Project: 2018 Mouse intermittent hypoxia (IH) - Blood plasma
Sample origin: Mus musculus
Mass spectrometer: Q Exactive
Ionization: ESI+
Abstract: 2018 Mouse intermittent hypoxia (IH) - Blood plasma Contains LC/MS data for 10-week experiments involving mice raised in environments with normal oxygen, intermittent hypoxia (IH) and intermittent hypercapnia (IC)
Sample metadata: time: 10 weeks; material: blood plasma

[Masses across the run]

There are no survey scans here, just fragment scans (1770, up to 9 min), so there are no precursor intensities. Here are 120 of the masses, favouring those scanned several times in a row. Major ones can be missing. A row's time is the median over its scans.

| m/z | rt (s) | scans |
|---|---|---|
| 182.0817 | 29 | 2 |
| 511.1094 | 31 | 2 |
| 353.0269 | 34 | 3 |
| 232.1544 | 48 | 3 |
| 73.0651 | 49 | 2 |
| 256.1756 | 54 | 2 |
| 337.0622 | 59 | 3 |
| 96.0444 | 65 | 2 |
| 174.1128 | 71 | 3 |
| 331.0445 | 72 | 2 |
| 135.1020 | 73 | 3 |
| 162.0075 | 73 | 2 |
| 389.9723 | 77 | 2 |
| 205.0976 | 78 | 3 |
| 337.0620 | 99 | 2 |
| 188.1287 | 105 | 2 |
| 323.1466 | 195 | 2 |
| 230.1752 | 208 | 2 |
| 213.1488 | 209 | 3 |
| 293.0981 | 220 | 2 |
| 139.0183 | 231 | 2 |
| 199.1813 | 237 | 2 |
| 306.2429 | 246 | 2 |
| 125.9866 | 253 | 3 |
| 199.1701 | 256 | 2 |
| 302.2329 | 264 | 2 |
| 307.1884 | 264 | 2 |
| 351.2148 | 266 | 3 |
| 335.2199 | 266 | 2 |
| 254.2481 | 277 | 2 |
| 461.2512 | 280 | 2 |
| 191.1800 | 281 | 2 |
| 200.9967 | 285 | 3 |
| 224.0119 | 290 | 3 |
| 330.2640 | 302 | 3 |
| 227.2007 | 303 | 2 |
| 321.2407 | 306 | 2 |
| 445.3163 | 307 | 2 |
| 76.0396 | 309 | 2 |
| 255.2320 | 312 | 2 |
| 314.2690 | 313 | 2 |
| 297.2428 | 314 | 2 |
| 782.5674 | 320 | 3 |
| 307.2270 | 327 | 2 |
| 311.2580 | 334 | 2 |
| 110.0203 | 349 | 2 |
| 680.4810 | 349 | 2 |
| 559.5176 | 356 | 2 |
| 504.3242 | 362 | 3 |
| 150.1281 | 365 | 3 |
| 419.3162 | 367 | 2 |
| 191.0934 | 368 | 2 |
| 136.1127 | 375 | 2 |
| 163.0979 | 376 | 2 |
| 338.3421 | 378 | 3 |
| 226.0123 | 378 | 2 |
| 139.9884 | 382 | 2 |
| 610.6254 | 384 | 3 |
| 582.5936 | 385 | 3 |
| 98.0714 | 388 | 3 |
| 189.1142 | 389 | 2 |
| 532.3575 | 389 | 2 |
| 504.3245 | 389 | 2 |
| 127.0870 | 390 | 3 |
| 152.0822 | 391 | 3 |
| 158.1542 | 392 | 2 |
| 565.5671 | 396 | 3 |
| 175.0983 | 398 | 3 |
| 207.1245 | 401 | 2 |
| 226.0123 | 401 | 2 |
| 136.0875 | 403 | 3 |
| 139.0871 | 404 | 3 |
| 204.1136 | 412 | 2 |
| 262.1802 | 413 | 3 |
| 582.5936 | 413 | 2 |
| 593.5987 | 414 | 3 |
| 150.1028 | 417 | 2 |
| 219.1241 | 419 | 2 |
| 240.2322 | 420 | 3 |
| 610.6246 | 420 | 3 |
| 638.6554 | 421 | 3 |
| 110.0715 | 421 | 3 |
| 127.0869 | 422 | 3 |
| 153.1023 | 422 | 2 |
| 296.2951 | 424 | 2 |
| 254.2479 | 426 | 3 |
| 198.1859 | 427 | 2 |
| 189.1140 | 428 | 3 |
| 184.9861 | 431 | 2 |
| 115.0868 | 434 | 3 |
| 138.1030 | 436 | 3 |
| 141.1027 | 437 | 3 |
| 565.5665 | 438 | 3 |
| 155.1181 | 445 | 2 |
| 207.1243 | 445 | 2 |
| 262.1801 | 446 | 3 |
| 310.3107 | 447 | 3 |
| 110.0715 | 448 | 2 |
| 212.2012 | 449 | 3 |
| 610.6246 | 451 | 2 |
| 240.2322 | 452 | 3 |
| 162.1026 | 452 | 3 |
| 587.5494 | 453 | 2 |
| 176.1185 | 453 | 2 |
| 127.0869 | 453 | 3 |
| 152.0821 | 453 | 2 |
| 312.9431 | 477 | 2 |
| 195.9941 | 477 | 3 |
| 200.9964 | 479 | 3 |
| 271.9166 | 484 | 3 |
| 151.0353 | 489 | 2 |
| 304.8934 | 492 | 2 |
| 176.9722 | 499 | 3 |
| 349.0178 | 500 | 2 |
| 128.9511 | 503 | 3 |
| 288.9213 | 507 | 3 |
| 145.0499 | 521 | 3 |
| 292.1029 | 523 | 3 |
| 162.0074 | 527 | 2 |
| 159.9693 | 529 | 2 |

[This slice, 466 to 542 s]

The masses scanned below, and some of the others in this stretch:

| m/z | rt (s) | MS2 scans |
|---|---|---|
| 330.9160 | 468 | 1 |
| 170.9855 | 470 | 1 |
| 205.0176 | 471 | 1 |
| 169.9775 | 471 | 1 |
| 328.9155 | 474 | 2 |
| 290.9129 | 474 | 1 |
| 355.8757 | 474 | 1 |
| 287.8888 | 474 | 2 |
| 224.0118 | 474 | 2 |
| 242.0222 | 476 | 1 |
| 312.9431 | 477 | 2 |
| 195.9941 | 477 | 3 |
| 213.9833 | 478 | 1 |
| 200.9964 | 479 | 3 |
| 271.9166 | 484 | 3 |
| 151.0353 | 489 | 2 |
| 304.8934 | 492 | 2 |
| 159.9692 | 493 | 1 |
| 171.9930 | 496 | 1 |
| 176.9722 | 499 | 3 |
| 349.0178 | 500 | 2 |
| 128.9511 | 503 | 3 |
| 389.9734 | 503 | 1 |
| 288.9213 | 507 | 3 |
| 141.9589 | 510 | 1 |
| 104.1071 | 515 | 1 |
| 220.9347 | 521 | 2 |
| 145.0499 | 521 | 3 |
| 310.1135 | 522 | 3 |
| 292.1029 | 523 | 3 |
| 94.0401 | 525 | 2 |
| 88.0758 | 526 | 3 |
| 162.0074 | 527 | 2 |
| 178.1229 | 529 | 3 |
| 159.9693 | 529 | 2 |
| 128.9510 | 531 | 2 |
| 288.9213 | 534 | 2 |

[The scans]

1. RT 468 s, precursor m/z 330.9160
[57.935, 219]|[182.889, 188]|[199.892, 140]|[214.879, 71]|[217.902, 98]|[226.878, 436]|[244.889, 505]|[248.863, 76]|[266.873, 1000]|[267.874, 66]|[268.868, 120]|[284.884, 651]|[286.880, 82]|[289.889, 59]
Reads as inorganic or metal-containing ion. (p = 0.80)

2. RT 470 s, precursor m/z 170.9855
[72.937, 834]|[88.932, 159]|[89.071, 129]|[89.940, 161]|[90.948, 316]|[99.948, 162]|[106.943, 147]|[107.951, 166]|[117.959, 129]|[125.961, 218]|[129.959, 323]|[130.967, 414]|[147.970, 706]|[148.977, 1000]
Reads as inorganic or metal-containing ion. (p = 0.80)

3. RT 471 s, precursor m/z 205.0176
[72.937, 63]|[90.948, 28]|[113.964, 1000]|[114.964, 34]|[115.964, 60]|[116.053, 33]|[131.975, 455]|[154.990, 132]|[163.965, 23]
Reads as inorganic or metal-containing ion. (p = 0.80)

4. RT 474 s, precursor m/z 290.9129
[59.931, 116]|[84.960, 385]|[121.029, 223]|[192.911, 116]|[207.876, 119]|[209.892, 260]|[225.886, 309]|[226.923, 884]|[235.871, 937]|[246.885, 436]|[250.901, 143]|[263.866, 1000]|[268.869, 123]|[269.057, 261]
Reads as inorganic or metal-containing ion. (p = 0.80)

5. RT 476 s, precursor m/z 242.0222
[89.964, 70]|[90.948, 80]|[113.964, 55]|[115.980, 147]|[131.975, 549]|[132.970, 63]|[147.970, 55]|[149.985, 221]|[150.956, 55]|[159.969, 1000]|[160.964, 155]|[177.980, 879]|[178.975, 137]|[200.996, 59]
Reads as inorganic or metal-containing ion. (p = 0.80)

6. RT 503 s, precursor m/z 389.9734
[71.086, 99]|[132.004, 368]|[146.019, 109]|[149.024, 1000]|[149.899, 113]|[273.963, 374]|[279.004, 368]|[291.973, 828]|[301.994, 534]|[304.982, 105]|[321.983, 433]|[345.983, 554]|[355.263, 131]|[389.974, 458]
Neutral losses: CO2 to 345.983. By mass alone: 71.086 C5H11+.

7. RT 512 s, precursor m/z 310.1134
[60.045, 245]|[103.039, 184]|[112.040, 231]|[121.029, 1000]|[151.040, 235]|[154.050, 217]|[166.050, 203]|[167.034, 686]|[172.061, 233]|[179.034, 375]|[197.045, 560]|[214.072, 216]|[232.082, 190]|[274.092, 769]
Neutral formula C11H19NO9 ([M+H]+); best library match N-acetylneuraminate, SMILES CC(O)=NC1C(O)CC(O)(C(=O)O)OC1C(O)C(O)CO. The spectrum does not separate it from Aceneuramic acid (CC(=O)NC(C(O)CC(=O)C(=O)O)C(O)C(O)C(O)CO).
Annotated peaks: 274.092: C11H16NO7+; 232.082: C9H14NO6+; 214.072: C9H12NO5+; 197.045: C9H9O5+; 179.034: C9H7O4+; 172.061: C7H10NO4+; 167.034: C8H7O4+; 166.050: C8H8NO3+; 154.050: C7H8NO3+; 151.040: C8H7O3+; 121.029: C7H5O2+; 112.040: C5H6NO2+; 103.039: C4H7O3+; 60.045: C2H6NO+

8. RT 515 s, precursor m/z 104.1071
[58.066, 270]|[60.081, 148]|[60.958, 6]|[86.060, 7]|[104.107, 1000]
Composition C5H14NO+; not identified further. (p = 1.00).
Annotated peaks: 104.107: C5H14NO+ (precursor); 60.081: C3H10N+; 58.066: C3H8N+

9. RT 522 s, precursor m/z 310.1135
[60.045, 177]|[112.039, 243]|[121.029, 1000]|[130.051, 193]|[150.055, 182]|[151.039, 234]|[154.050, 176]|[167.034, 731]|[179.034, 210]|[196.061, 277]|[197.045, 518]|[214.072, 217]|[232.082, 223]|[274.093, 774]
[M+H]+ of N-acetylneuraminate (C11H19NO9); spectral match. OC(C)=NC1C(O)CC(O)(C(=O)O)OC1C(O)C(O)CO Alternative with the same formula: Aceneuramic acid (CC(=O)NC(C(O)CC(=O)C(=O)O)C(O)C(O)C(O)CO).
Annotated peaks: 274.093: C11H16NO7+; 232.082: C9H14NO6+; 214.072: C9H12NO5+; 197.045: C9H9O5+; 196.061: C9H10NO4+; 179.034: C9H7O4+; 167.034: C8H7O4+; 154.050: C7H8NO3+; 151.039: C8H7O3+; 150.055: C8H8NO2+; 130.051: C5H8NO3+; 121.029: C7H5O2+; 112.039: C5H6NO2+; 60.045: C2H6NO+

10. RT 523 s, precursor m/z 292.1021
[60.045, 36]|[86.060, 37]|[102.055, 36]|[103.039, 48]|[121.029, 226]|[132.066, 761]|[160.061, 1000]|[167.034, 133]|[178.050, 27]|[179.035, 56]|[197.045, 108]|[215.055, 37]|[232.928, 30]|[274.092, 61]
Composition C11H18NO8+; not identified further. (p = 0.99). Class: Carboxylic acids and derivatives.
Annotated peaks: 274.092: C11H16NO7+; 197.045: C9H9O5+; 179.035: C9H7O4+; 167.034: C8H7O4+; 160.061: C6H10NO4+; 132.066: C5H10NO3+; 121.029: C7H5O2+; 103.039: C4H7O3+

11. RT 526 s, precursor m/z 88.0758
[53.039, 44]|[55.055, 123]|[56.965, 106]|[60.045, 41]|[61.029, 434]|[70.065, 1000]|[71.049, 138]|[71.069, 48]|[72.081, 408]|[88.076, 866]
Ion C4H10NO+, likely [M+H]+ of C4H9NO; structure open. (p = 0.94).
Annotated peaks: 88.076: C4H10NO+ (precursor); 71.049: C4H7O+; 70.065: C4H8N+; 60.045: C2H6NO+; 53.039: C4H5+
Ranked candidates for C4H9NO [M+H]+: Isobutyramide, CC(C)C(N)=O, p=0.25; 3-aminobutan-2-one, CC(=O)C(C)N, p=0.05; something else, p=0.70

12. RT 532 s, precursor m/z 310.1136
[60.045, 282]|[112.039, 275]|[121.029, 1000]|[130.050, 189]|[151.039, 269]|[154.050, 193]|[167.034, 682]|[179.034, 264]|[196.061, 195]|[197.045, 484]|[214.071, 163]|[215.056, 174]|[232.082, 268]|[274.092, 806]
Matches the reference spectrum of N-acetylneuraminate. Formula C11H19NO9, ion [M+H]+, structure CC(O)=NC1C(O)CC(O)(C(=O)O)OC1C(O)C(O)CO. The isomer Aceneuramic acid (CC(=O)NC(C(O)CC(=O)C(=O)O)C(O)C(O)C(O)CO) fits about as well.
Annotated peaks: 274.092: C11H16NO7+; 232.082: C9H14NO6+; 215.056: C9H11O6+; 214.071: C9H12NO5+; 197.045: C9H9O5+; 196.061: C9H10NO4+; 179.034: C9H7O4+; 167.034: C8H7O4+; 154.050: C7H8NO3+; 151.039: C8H7O3+; 130.050: C5H8NO3+; 121.029: C7H5O2+; 112.039: C5H6NO2+; 60.045: C2H6NO+

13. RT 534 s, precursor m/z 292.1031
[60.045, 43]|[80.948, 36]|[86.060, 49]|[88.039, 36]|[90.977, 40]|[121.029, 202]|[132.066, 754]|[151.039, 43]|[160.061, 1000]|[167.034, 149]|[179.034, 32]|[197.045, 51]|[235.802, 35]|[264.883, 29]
Composition C11H18NO8+; not identified further. (p = 0.99).
Annotated peaks: 197.045: C9H9O5+; 167.034: C8H7O4+; 160.061: C6H10NO4+; 151.039: C8H7O3+; 132.066: C5H10NO3+; 121.029: C7H5O2+; 86.060: C4H8NO+; 60.045: C2H6NO+

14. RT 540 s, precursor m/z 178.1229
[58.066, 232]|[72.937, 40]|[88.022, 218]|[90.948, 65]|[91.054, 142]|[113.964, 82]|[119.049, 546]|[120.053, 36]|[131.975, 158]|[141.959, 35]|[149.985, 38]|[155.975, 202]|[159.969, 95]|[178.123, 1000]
Composition C11H16NO+; not identified further. (p = 0.97).
Annotated peaks: 178.123: C11H16NO+ (precursor); 119.049: C8H7O+; 91.054: C7H7+; 58.066: C3H8N+
Ranked candidates for C11H16NO [M]+: (2-formylphenyl)methyl-trimethylazanium, C[N+](C)(C)Cc1ccccc1C=O, p=0.29; (3-formylphenyl)methyl-trimethylazanium, C[N+](C)(C)Cc1cccc(C=O)c1, p=0.23; trimethyl(phenacyl)azanium, C[N+](C)(C)CC(=O)c1ccccc1, p=0.12; (4-formylphenyl)methyl-trimethylazanium, C[N+](C)(C)Cc1ccc(C=O)cc1, p=0.04; something else, p=0.32

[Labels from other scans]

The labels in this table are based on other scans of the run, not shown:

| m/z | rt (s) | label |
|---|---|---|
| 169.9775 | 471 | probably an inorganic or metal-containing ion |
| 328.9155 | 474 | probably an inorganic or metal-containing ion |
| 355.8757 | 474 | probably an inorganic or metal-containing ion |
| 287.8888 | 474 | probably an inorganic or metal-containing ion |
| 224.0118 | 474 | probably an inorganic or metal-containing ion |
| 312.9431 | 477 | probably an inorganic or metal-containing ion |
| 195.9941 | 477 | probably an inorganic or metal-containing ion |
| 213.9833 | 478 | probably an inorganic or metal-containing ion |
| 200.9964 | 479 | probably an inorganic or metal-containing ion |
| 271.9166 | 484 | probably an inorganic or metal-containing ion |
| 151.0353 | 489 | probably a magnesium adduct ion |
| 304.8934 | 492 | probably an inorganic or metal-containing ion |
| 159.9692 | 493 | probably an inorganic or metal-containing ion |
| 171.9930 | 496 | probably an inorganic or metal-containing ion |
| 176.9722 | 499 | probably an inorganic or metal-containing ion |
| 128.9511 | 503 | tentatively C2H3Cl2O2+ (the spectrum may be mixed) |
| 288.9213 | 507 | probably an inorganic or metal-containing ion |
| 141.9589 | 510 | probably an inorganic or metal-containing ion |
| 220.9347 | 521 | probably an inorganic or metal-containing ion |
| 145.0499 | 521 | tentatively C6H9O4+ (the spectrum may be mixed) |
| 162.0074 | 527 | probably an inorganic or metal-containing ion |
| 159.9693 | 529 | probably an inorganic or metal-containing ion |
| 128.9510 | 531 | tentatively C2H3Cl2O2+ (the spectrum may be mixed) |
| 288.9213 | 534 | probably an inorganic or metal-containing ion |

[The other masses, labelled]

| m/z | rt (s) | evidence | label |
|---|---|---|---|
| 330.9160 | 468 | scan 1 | probably an inorganic or metal-containing ion |
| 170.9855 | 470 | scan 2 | probably an inorganic or metal-containing ion |
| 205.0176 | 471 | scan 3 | probably an inorganic or metal-containing ion |
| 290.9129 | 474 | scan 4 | probably an inorganic or metal-containing ion |
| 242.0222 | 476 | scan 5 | probably an inorganic or metal-containing ion |
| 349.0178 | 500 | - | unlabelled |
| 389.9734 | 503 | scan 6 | unlabelled |
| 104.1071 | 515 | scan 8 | C5H14NO+ |
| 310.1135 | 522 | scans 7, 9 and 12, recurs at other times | putatively N-acetylneuraminate or an isomer, C11H19NO9 [M+H]+ (perhaps background, or a peak's tail) |
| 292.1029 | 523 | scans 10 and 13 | C11H18NO8+ |
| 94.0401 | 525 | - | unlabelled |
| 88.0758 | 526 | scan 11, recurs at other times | probably C4H9NO [M+H]+ (perhaps background, or a peak's tail) |
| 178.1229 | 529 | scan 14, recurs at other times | C11H16NO+ (perhaps background, or a peak's tail) |